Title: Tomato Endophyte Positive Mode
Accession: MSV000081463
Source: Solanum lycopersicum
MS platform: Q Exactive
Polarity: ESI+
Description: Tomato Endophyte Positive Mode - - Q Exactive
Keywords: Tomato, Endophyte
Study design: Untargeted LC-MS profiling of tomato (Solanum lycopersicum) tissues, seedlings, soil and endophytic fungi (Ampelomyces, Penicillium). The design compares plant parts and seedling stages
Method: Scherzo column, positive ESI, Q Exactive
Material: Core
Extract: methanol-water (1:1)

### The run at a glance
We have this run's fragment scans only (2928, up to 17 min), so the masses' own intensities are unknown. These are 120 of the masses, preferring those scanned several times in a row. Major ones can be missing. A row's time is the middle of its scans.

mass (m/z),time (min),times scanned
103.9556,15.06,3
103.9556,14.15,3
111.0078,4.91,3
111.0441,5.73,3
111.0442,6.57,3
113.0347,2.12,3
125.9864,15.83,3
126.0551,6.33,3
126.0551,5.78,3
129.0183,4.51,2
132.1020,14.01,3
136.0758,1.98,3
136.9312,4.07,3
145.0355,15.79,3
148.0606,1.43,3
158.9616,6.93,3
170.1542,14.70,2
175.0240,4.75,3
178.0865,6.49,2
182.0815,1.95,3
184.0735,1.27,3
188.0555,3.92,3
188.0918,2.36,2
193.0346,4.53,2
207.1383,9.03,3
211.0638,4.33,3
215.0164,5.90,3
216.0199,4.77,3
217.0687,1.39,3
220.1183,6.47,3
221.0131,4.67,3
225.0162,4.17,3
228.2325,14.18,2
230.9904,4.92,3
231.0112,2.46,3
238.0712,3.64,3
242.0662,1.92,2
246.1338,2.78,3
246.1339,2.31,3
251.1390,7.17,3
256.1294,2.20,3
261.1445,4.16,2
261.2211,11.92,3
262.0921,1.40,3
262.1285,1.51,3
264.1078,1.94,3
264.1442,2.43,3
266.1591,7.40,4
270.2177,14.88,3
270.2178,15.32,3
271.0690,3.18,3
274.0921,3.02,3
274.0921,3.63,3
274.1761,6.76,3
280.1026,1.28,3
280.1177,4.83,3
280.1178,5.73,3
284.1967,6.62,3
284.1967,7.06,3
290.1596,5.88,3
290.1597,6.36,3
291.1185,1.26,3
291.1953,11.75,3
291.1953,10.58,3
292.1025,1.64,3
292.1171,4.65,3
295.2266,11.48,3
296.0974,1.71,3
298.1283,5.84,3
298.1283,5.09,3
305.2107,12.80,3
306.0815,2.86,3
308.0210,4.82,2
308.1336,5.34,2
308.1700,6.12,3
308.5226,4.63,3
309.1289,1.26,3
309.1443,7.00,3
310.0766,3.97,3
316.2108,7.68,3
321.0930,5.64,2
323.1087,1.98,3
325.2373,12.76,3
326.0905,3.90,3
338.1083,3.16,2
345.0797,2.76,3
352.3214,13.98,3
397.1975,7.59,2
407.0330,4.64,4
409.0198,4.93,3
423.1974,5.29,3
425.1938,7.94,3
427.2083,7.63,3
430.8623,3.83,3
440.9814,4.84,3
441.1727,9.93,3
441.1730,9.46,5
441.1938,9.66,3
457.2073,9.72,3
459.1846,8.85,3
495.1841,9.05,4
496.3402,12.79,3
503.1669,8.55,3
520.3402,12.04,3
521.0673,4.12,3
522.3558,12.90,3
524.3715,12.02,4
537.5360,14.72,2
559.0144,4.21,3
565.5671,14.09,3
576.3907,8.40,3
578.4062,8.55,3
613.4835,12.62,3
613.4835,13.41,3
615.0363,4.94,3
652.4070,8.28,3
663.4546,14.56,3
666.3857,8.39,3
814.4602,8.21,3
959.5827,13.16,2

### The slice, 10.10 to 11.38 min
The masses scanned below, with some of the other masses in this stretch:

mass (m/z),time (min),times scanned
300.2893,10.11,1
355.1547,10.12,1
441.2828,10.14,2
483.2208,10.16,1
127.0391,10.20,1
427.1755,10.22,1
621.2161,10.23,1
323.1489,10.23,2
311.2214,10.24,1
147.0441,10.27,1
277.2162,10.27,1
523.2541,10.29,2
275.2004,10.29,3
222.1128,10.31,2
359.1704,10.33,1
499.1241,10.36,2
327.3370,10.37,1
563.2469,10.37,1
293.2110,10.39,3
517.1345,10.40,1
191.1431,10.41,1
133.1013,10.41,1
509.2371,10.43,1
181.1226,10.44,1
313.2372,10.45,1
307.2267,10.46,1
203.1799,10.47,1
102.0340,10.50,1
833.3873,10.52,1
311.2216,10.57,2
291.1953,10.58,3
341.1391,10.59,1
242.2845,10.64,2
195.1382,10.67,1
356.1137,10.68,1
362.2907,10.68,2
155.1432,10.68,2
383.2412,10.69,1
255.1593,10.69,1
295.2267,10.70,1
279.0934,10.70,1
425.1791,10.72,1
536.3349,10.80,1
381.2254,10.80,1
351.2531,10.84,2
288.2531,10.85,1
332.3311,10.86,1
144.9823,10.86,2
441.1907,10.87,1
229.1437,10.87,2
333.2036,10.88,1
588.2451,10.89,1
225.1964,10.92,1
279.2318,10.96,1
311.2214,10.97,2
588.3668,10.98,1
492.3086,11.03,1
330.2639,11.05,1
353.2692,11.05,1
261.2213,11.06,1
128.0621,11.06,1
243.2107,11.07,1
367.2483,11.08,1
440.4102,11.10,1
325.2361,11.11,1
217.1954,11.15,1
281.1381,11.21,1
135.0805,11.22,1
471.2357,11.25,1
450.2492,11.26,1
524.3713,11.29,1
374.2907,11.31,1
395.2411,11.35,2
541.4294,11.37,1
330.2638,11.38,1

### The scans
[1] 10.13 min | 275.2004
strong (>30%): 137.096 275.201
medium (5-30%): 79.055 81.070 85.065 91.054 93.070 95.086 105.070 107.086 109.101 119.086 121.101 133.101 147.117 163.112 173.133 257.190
Composition C18H27O2+; not identified further. Estimated probability 1.00.
Peak formulas, by exact mass:
  79.055 C6H7+
  81.070 C6H9+
  85.065 C5H9O+
  91.054 C7H7+
  93.070 C7H9+
  95.086 C7H11+
  105.070 C8H9+
  107.086 C8H11+
  109.101 C8H13+
  119.086 C9H11+
  121.101 C9H13+
  133.101 C10H13+
  137.096 C9H13O+
  147.117 C11H15+
  163.112 C11H15O+
  173.133 C13H17+
  257.190 C18H25O+ (loss of H2O)
  275.201 precursor

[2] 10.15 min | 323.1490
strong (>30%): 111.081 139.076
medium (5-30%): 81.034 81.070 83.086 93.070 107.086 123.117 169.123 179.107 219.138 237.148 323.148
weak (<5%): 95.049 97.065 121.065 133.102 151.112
Composition C17H23O6+; not identified further. This ion alone may not settle the call. Estimated probability 0.90.
Peak formulas, by exact mass:
  81.034 C5H5O+
  81.070 C6H9+
  83.086 C6H11+
  93.070 C7H9+
  95.049 C6H7O+
  97.065 C6H9O+
  107.086 C8H11+
  111.081 C7H11O+
  121.065 C8H9O+
  123.117 C9H15+
  133.102 C10H13+
  139.076 C8H11O2+
  151.112 C10H15O+
  169.123 C10H17O2+
  179.107 C11H15O2+
  219.138 C14H19O2+
  237.148 C14H21O3+ (loss of C3H2O3)
  323.148 precursor

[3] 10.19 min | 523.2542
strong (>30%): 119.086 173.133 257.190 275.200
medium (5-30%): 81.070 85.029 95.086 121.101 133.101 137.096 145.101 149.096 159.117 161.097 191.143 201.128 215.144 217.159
Composition C27H39O10+; not identified further. Estimated probability 0.91.
Peak formulas, by exact mass:
  81.070 C6H9+
  85.029 C4H5O2+
  95.086 C7H11+
  119.086 C9H11+
  121.101 C9H13+
  133.101 C10H13+
  137.096 C9H13O+
  145.101 C11H13+
  149.096 C10H13O+
  159.117 C12H15+
  161.097 C11H13O+
  173.133 C13H17+
  191.143 C13H19O+
  201.128 C14H17O+
  215.144 C15H19O+
  217.159 C15H21O+
  257.190 C18H25O+
  275.200 C18H27O2+

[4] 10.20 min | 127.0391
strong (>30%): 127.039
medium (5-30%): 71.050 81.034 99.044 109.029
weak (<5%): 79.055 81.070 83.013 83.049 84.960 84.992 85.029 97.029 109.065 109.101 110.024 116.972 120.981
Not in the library, but it fragments like patulin (O=C1C=C2C(=CCOC2O)O1) offset by -27.9949 = -CO. That gives C6H6O3 ([M+H]+). Treat the relationship as a lead only.
Peak formulas, by exact mass:
  71.050 C4H7O+ (loss of C2O2)
  81.034 C5H5O+ (loss of CH2O2)
  83.013 C4H3O2+ (loss of C2H4O)
  83.049 C5H7O+ (loss of CO2)
  85.029 C4H5O2+ (loss of C2H2O)
  99.044 C5H7O2+ (loss of CO)
  109.029 C6H5O2+ (loss of H2O)
  127.039 precursor

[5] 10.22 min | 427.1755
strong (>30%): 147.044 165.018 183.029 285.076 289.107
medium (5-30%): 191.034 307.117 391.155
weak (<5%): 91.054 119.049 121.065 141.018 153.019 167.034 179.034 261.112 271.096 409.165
Composition C24H27O7+; not identified further. Estimated probability 0.99. Likely class: Flavonoids.
Peak formulas, by exact mass:
  119.049 C8H7O+
  147.044 C9H7O2+
  165.018 C8H5O4+
  183.029 C8H7O5+
  191.034 C10H7O4+
  285.076 C16H13O5+
  289.107 C16H17O5+
  307.117 C16H19O6+
  391.155 C24H23O5+ (loss of 2 H2O)
  409.165 C24H25O6+ (loss of H2O)

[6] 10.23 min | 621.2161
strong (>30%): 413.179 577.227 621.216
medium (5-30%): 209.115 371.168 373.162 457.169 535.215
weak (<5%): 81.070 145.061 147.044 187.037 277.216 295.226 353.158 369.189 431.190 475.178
C28H38NaO14+; most likely C28H38O14 as [M+Na]+. No structure assigned. Estimated probability 0.99.
Peak formulas, by exact mass:
  147.044 C9H7O2+
  209.115 C10H18NaO3+
  371.168 C16H28NaO8+
  373.162 C19H26NaO6+
  413.179 C18H30NaO9+
  535.215 C25H36NaO11+ (loss of C3H2O3)
  577.227 C27H38NaO12+ (loss of CO2)
  621.216 precursor

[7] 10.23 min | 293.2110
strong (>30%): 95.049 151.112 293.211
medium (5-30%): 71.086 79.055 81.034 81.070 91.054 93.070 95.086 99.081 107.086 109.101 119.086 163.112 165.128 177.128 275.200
Composition C18H29O3+; not identified further. Estimated probability 1.00.
Peak formulas, by exact mass:
  71.086 C5H11+
  79.055 C6H7+
  81.034 C5H5O+
  81.070 C6H9+
  91.054 C7H7+
  93.070 C7H9+
  95.049 C6H7O+
  95.086 C7H11+
  99.081 C6H11O+
  107.086 C8H11+
  109.101 C8H13+
  119.086 C9H11+
  151.112 C10H15O+
  163.112 C11H15O+
  165.128 C11H17O+
  177.128 C12H17O+
  275.200 C18H27O2+ (loss of H2O)
  293.211 precursor

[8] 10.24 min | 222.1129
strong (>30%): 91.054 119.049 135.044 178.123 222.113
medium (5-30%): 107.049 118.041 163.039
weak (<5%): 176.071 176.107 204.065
Composition C12H16NO3+; not identified further. Estimated probability 1.00.
Peak formulas, by exact mass:
  91.054 C7H7+
  107.049 C7H7O+
  118.041 C8H6O+•
  119.049 C8H7O+
  135.044 C8H7O2+ (loss of C4H9NO)
  163.039 C9H7O3+ (loss of C3H9N)
  178.123 C11H16NO+ (loss of CO2)
  222.113 precursor

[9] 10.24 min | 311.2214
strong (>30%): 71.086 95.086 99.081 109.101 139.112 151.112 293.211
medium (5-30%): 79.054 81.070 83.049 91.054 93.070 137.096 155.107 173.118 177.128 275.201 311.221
Level 3: related to FA 18:2;O, with +O -H2 (+13.9793 Da). So [M+H]+ of C18H30O4. The formula is firmer than the structure.
Peak formulas, by exact mass:
  71.086 C5H11+
  79.054 C6H7+
  81.070 C6H9+
  83.049 C5H7O+
  91.054 C7H7+
  93.070 C7H9+
  95.086 C7H11+
  99.081 C6H11O+
  109.101 C8H13+
  137.096 C9H13O+
  151.112 C10H15O+
  177.128 C12H17O+
  275.201 C18H27O2+ (loss of 2 H2O)
  293.211 C18H29O3+ (loss of H2O)
  311.221 precursor

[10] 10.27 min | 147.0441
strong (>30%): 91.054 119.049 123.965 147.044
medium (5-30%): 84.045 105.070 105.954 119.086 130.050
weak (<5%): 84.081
Composition C9H7O2+; not identified further. Estimated probability 1.00.
Peak formulas, by exact mass:
  91.054 C7H7+ (loss of C2O2)
  119.049 C8H7O+ (loss of CO)
  147.044 precursor

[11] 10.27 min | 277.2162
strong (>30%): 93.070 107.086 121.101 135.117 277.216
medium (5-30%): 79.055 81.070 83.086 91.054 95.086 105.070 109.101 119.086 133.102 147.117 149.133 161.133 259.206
Composition C18H29O2+; not identified further. Estimated probability 1.00.
Peak formulas, by exact mass:
  79.055 C6H7+
  81.070 C6H9+
  83.086 C6H11+
  91.054 C7H7+
  93.070 C7H9+
  95.086 C7H11+
  105.070 C8H9+
  107.086 C8H11+
  109.101 C8H13+
  119.086 C9H11+
  121.101 C9H13+
  133.102 C10H13+
  135.117 C10H15+
  147.117 C11H15+
  149.133 C11H17+
  161.133 C12H17+
  259.206 C18H27O+ (loss of H2O)
  277.216 precursor

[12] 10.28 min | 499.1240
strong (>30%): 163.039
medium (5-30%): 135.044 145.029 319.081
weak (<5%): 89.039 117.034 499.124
Level 2: Isochlorogenic acid A | C25H24O12 | [M+H-H2O]+ | O=C(C=Cc1ccc(O)c(O)c1)OC1CC(O)(C(=O)O)CC(OC(=O)C=Cc2ccc(O)c(O)c2)C1O Alternative with the same formula: Cynarin (O=C(C=Cc1ccc(O)c(O)c1)OC1CC(OC(=O)C=Cc2ccc(O)c(O)c2)(C(=O)O)CC(O)C1O). Class: Organooxygen compounds.
Peak formulas, by exact mass:
  89.039 C7H5+
  117.034 C8H5O+
  135.044 C8H7O2+
  145.029 C9H5O2+
  163.039 C9H7O3+
  319.081 C16H15O7+
  499.124 precursor

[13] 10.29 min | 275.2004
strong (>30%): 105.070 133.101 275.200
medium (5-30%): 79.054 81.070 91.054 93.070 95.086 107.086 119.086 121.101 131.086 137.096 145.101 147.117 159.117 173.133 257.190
Composition C18H27O2+; not identified further. Estimated probability 1.00.
Peak formulas, by exact mass:
  79.054 C6H7+
  81.070 C6H9+
  91.054 C7H7+
  93.070 C7H9+
  95.086 C7H11+
  105.070 C8H9+
  107.086 C8H11+
  119.086 C9H11+
  121.101 C9H13+
  131.086 C10H11+
  133.101 C10H13+
  137.096 C9H13O+
  145.101 C11H13+
  147.117 C11H15+
  159.117 C12H15+
  173.133 C13H17+
  257.190 C18H25O+ (loss of H2O)
  275.200 precursor

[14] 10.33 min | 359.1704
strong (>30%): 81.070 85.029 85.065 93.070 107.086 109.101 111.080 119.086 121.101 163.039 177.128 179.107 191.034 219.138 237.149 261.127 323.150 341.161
C17H27O8+; most likely C17H26O8 as [M+H]+. No structure assigned. Estimated probability 0.79.
Peak formulas, by exact mass:
  81.070 C6H9+
  85.029 C4H5O2+
  85.065 C5H9O+
  93.070 C7H9+
  107.086 C8H11+
  109.101 C8H13+
  111.080 C7H11O+
  119.086 C9H11+
  121.101 C9H13+
  163.039 C9H7O3+
  177.128 C12H17O+
  179.107 C11H15O2+
  191.034 C10H7O4+
  219.138 C14H19O2+
  237.149 C14H21O3+
  323.150 C17H23O6+ (loss of 2 H2O)
  341.161 C17H25O7+ (loss of H2O)

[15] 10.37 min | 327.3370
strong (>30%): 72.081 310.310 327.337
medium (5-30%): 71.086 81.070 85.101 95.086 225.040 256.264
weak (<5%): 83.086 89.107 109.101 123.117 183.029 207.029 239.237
Putatively palmitoylputrescine (C20H42N2O, [M+H]+): CCCCCCCCCCCCCCCC(=O)NCCCCN Branching and double-bond position are not determined by this spectrum. Compound class: Lipids and lipid-like molecules / Fatty Acyls.
Peak formulas, by exact mass:
  71.086 C5H11+
  72.081 C4H10N+
  81.070 C6H9+
  83.086 C6H11+
  85.101 C6H13+
  89.107 C4H13N2+
  95.086 C7H11+
  109.101 C8H13+
  123.117 C9H15+
  239.237 C16H31O+ (loss of C4H12N2)
  256.264 C16H34NO+ (loss of C4H9N)
  310.310 C20H40NO+ (loss of NH3)
  327.337 precursor

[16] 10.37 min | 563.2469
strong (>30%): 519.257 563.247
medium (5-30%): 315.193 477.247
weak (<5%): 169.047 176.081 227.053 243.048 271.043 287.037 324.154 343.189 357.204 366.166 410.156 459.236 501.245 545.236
C27H40NaO11+; most likely C27H40O11 as [M+Na]+. No structure assigned. Estimated probability 0.91.
Peak formulas, by exact mass:
  169.047 C6H10NaO4+
  243.048 C8H12NaO7+
  287.037 C9H12NaO9+
  315.193 C18H28NaO3+
  366.166 C17H27NaO7+•
  459.236 C24H36NaO7+
  477.247 C24H38NaO8+ (loss of C3H2O3)
  501.245 C26H38NaO8+ (loss of CH2O3)
  519.257 C26H40NaO9+ (loss of CO2)
  545.236 C27H38NaO10+ (loss of H2O)
  563.247 precursor

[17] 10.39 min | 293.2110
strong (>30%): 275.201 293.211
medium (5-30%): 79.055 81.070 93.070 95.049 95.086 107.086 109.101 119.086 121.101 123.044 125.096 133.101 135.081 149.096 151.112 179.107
Composition C18H29O3+; not identified further. Estimated probability 1.00.
Peak formulas, by exact mass:
  79.055 C6H7+
  81.070 C6H9+
  93.070 C7H9+
  95.049 C6H7O+
  95.086 C7H11+
  107.086 C8H11+
  109.101 C8H13+
  119.086 C9H11+
  121.101 C9H13+
  123.044 C7H7O2+
  125.096 C8H13O+
  133.101 C10H13+
  135.081 C9H11O+
  149.096 C10H13O+
  151.112 C10H15O+
  179.107 C11H15O2+
  275.201 C18H27O2+ (loss of H2O)
  293.211 precursor

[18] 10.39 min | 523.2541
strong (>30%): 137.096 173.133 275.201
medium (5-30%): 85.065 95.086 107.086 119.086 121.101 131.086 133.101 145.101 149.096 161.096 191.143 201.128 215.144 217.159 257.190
Composition C27H39O10+; not identified further. Estimated probability 0.91.
Peak formulas, by exact mass:
  85.065 C5H9O+
  95.086 C7H11+
  107.086 C8H11+
  119.086 C9H11+
  121.101 C9H13+
  131.086 C10H11+
  133.101 C10H13+
  137.096 C9H13O+
  145.101 C11H13+
  149.096 C10H13O+
  161.096 C11H13O+
  173.133 C13H17+
  191.143 C13H19O+
  201.128 C14H17O+
  215.144 C15H19O+
  217.159 C15H21O+
  257.190 C18H25O+
  275.201 C18H27O2+

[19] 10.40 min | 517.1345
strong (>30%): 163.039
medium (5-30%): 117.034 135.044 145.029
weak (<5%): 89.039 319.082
Isochlorogenic acid A, O=C(C=Cc1ccc(O)c(O)c1)OC1CC(O)(C(=O)O)CC(OC(=O)C=Cc2ccc(O)c(O)c2)C1O or a close isomer (C25H24O12, [M+H]+). Estimated probability 0.95. Likely class: Organooxygen compounds.
Peak formulas, by exact mass:
  117.034 C8H5O+
  135.044 C8H7O2+
  145.029 C9H5O2+
  163.039 C9H7O3+
Structure candidates for C25H24O12 [M+H]+, most likely first:
  0.42 Isochlorogenic acid A, O=C(C=Cc1ccc(O)c(O)c1)OC1CC(O)(C(=O)O)CC(OC(=O)C=Cc2ccc(O)c(O)c2)C1O
  0.17 3,4-di-O-caffeoylquinic acid, O=C(C=Cc1ccc(O)c(O)c1)OC1CC(O)(C(=O)O)CC(O)C1OC(=O)C=Cc1ccc(O)c(O)c1
  0.13 Cynarin, O=C(C=Cc1ccc(O)c(O)c1)OC1CC(OC(=O)C=Cc2ccc(O)c(O)c2)(C(=O)O)CC(O)C1O
  0.06 1,4-Dicaffeoylquinic acid, O=C(C=Cc1ccc(O)c(O)c1)OC1C(O)CC(OC(=O)C=Cc2ccc(O)c(O)c2)(C(=O)O)CC1O
  0.22 not listed

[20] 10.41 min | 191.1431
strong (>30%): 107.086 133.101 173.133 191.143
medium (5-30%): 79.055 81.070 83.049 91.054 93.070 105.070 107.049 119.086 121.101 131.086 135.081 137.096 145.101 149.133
Composition C13H19O+; not identified further. Estimated probability 1.00.
Peak formulas, by exact mass:
  79.055 C6H7+
  81.070 C6H9+
  83.049 C5H7O+
  91.054 C7H7+
  93.070 C7H9+ (loss of C6H10O)
  105.070 C8H9+ (loss of C5H10O)
  107.049 C7H7O+ (loss of C6H12)
  107.086 C8H11+ (loss of C5H8O)
  119.086 C9H11+ (loss of C4H8O)
  121.101 C9H13+ (loss of C4H6O)
  131.086 C10H11+ (loss of C3H8O)
  133.101 C10H13+ (loss of C3H6O)
  135.081 C9H11O+ (loss of C4H8)
  137.096 C9H13O+ (loss of C4H6)
  145.101 C11H13+ (loss of C2H6O)
  149.133 C11H17+ (loss of C2H2O)
  173.133 C13H17+ (loss of H2O)
  191.143 precursor

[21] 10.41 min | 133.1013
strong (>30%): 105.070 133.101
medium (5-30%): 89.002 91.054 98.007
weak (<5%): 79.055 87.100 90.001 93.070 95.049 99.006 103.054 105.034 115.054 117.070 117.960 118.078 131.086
Composition C10H13+; not identified further. Estimated probability 1.00.
Peak formulas, by exact mass:
  79.055 C6H7+ (loss of C4H6)
  91.054 C7H7+ (loss of C3H6)
  93.070 C7H9+ (loss of C3H4)
  105.070 C8H9+ (loss of C2H4)
  117.070 C9H9+ (loss of CH4)
  133.101 precursor

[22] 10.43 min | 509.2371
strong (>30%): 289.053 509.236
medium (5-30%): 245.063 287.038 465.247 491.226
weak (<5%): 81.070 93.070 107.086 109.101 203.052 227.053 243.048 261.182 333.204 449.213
C24H38NaO10+; most likely C24H38O10 as [M+Na]+. No structure assigned. Estimated probability 0.97.
Peak formulas, by exact mass:
  245.063 C8H14NaO7+
  287.038 C9H12NaO9+
  289.053 C9H14NaO9+
  465.247 C23H38NaO8+ (loss of CO2)
  491.226 C24H36NaO9+ (loss of H2O)
  509.236 precursor

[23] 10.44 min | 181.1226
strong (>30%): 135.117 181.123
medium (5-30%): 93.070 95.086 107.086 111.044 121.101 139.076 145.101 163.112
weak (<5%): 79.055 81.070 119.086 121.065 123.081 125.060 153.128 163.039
C11H16O2, seen as [M+H]+. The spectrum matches Dihydroactinidiolide, CC1(C)CCCC2(C)OC(=O)C=C12 (MSI level 2).
Peak formulas, by exact mass:
  79.055 C6H7+
  81.070 C6H9+
  93.070 C7H9+ (loss of C4H8O2)
  95.086 C7H11+ (loss of C4H6O2)
  107.086 C8H11+ (loss of C3H6O2)
  111.044 C6H7O2+ (loss of C5H10)
  119.086 C9H11+ (loss of C2H6O2)
  121.065 C8H9O+ (loss of C3H8O)
  121.101 C9H13+ (loss of C2H4O2)
  123.081 C8H11O+ (loss of C3H6O)
  125.060 C7H9O2+ (loss of C4H8)
  135.117 C10H15+ (loss of CH2O2)
  139.076 C8H11O2+ (loss of C3H6)
  145.101 C11H13+ (loss of 2 H2O)
  153.128 C10H17O+ (loss of CO)
  163.112 C11H15O+ (loss of H2O)
  181.123 precursor

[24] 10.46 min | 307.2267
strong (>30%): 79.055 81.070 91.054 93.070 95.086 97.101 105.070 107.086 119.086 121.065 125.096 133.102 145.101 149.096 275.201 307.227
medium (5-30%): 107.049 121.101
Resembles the [M+H-2H2O]+ spectrum of FA 18:2;O3 (m/z 293.2111); the precursor differs by +CH2. Ion formula C19H31O3+. Likely change: one more CH2 (methylated form or homolog). Treat the relationship as a lead only.
Peak formulas, by exact mass:
  79.055 C6H7+
  81.070 C6H9+
  91.054 C7H7+
  93.070 C7H9+
  95.086 C7H11+
  97.101 C7H13+
  105.070 C8H9+
  107.049 C7H7O+
  107.086 C8H11+
  119.086 C9H11+
  121.065 C8H9O+
  121.101 C9H13+
  125.096 C8H13O+
  133.102 C10H13+
  145.101 C11H13+
  149.096 C10H13O+
  275.201 C18H27O2+ (loss of CH4O)
  307.227 precursor

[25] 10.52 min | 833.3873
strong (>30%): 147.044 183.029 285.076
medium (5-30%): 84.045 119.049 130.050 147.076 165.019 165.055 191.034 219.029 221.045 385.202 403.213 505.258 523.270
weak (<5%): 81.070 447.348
Fragments with one fitting formula: 147.076 C5H11N2O3+, 130.050 C5H8NO3+, 84.045 C4H6NO+.

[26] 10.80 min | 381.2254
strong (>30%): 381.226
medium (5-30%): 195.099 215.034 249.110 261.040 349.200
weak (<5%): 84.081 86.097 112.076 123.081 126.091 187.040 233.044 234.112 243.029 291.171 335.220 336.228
Mass differences fit CH4O to 349.200, CH2O2 to 335.220. Fragments with one fitting formula: 126.091 C7H12NO+, 123.081 C8H11O+, 112.076 C6H10NO+, 86.097 C5H12N+, 84.081 C5H10N+. Often a marker: 84.081 (lysine or pipecolate immonium); isomers are possible.

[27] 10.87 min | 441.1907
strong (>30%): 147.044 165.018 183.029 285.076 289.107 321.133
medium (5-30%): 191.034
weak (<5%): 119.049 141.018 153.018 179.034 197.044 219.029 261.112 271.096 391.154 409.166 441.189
C25H29O7+; most likely C25H28O7 as [M+H]+. No structure assigned. Estimated probability 0.91.
Peak formulas, by exact mass:
  119.049 C8H7O+
  141.018 C6H5O4+
  147.044 C9H7O2+
  165.018 C8H5O4+
  183.029 C8H7O5+
  191.034 C10H7O4+
  271.096 C16H15O4+
  285.076 C16H13O5+
  289.107 C16H17O5+
  321.133 C17H21O6+
  391.154 C24H23O5+
  441.189 precursor

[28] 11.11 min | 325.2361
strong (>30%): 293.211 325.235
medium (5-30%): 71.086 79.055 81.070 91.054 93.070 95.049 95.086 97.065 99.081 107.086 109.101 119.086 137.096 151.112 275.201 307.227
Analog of FA 18:3;O; mass difference +30.0106, +CH2O. Formula C19H32O4, [M+H]+. The formula is firmer than the structure.
Peak formulas, by exact mass:
  71.086 C5H11+
  79.055 C6H7+
  81.070 C6H9+
  91.054 C7H7+
  93.070 C7H9+
  95.049 C6H7O+
  95.086 C7H11+
  97.065 C6H9O+
  99.081 C6H11O+
  107.086 C8H11+
  109.101 C8H13+
  119.086 C9H11+
  137.096 C9H13O+
  151.112 C10H15O+
  307.227 C19H31O3+ (loss of H2O)
  325.235 precursor

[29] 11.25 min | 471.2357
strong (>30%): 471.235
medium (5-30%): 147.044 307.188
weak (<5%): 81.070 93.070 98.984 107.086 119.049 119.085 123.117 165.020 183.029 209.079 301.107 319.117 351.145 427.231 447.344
Best ion formula, uncertain: C25H36NaO7+. Estimated probability 0.61.
Peak formulas, by exact mass:
  81.070 C6H9+
  93.070 C7H9+
  107.086 C8H11+
  119.049 C8H7O+
  119.085 C9H11+
  123.117 C9H15+
  147.044 C9H7O2+
  183.029 C8H7O5+
  209.079 C9H14NaO4+
  301.107 C17H17O5+
  307.188 C16H28NaO4+
  319.117 C17H19O6+
  351.145 C18H23O7+
  471.235 precursor

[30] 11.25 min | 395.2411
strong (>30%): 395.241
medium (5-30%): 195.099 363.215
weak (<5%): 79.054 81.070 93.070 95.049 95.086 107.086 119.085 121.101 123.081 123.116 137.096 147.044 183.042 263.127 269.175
C20H36NaO6+; most likely C20H36O6 as [M+Na]+. No structure assigned. Estimated probability 0.93.
Peak formulas, by exact mass:
  79.054 C6H7+
  81.070 C6H9+
  93.070 C7H9+
  95.049 C6H7O+
  95.086 C7H11+
  107.086 C8H11+
  119.085 C9H11+
  121.101 C9H13+
  123.081 C8H11O+
  123.116 C9H15+
  137.096 C9H13O+
  147.044 C9H7O2+
  195.099 C9H16NaO3+
  263.127 C13H20NaO4+
  269.175 C15H25O4+
  363.215 C19H32NaO5+ (loss of CH4O)
  395.241 precursor

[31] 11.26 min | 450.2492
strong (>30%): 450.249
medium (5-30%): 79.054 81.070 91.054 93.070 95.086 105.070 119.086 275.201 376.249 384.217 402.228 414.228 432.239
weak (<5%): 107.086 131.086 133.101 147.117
C24H36NO7+; most likely C24H35NO7 as [M+H]+. No structure assigned. Estimated probability 0.82.
Peak formulas, by exact mass:
  79.054 C6H7+
  81.070 C6H9+
  91.054 C7H7+
  93.070 C7H9+
  95.086 C7H11+
  105.070 C8H9+
  107.086 C8H11+
  119.086 C9H11+
  131.086 C10H11+
  133.101 C10H13+
  147.117 C11H15+
  275.201 C18H27O2+
  376.249 C22H34NO4+ (loss of C2H2O3)
  384.217 C23H30NO4+
  402.228 C23H32NO5+ (loss of CH4O2)
  414.228 C24H32NO5+ (loss of 2 H2O)
  432.239 C24H34NO6+ (loss of H2O)
  450.249 precursor

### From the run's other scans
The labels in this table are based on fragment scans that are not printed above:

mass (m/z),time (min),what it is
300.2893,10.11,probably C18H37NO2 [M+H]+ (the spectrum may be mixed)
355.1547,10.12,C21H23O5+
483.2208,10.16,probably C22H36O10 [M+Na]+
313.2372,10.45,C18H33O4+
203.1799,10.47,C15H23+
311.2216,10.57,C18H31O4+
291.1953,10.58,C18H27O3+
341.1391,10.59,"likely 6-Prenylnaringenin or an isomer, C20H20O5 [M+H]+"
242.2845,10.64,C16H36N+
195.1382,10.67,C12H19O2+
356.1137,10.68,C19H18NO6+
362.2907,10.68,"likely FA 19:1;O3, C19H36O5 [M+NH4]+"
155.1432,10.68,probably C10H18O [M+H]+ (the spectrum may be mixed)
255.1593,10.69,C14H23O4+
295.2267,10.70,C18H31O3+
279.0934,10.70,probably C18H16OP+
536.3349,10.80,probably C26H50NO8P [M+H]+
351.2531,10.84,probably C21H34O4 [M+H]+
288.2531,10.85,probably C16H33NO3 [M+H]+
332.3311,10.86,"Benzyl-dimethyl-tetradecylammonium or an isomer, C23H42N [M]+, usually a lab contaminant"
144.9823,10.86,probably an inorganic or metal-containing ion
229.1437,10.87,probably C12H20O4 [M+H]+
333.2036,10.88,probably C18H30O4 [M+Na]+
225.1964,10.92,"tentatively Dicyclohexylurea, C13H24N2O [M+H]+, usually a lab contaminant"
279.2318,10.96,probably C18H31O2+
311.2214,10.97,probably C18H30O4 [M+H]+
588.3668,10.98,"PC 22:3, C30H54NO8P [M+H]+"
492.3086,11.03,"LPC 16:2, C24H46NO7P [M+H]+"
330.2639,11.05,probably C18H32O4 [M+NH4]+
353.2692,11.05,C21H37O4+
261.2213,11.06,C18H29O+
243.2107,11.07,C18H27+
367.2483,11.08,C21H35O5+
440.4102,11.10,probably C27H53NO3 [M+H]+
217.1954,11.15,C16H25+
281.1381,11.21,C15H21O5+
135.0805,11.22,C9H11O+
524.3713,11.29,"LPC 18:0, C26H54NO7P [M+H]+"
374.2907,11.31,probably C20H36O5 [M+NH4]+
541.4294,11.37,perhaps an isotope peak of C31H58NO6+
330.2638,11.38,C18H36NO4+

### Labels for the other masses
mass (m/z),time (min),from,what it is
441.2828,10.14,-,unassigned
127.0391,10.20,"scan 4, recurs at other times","probably C6H6O3 [M+H]+ (perhaps background, or a peak's tail)"
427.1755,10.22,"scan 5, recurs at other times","C24H27O7+ (perhaps background, or a peak's tail)"
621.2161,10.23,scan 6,probably C28H38O14 [M+Na]+
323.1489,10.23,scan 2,probably C17H23O6+
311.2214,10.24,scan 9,probably C18H30O4 [M+H]+
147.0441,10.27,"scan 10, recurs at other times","C9H7O2+ (perhaps background, or a peak's tail)"
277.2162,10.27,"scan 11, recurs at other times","C18H29O2+ (perhaps background, or a peak's tail)"
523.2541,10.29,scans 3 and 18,C27H39O10+
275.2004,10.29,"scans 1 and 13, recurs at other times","C18H27O2+ (perhaps background, or a peak's tail)"
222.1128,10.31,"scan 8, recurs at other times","C12H16NO3+ (perhaps background, or a peak's tail)"
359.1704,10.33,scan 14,probably C17H26O8 [M+H]+
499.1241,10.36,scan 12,"putatively Isochlorogenic acid A or an isomer, C25H24O12 [M+H-H2O]+"
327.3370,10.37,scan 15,"putatively palmitoylputrescine or an isomer, C20H42N2O [M+H]+"
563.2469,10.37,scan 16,probably C27H40O11 [M+Na]+
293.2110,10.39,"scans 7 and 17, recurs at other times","C18H29O3+ (perhaps background, or a peak's tail)"
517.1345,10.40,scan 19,"Isochlorogenic acid A or an isomer, C25H24O12 [M+H]+"
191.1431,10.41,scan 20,C13H19O+
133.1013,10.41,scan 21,C10H13+
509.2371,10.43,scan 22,probably C24H38O10 [M+Na]+
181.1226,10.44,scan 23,"putatively Dihydroactinidiolide, C11H16O2 [M+H]+"
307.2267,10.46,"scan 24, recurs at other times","C19H31O3+ (perhaps background, or a peak's tail)"
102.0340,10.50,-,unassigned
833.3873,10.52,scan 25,unassigned
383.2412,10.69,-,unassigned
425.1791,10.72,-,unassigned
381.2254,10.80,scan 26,unassigned
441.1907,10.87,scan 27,probably C25H28O7 [M+H]+
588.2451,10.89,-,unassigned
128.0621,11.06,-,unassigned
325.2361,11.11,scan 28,probably C19H32O4 [M+H]+
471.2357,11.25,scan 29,tentatively C25H36NaO7+
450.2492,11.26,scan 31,probably C24H35NO7 [M+H]+
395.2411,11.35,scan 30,probably C20H36O6 [M+Na]+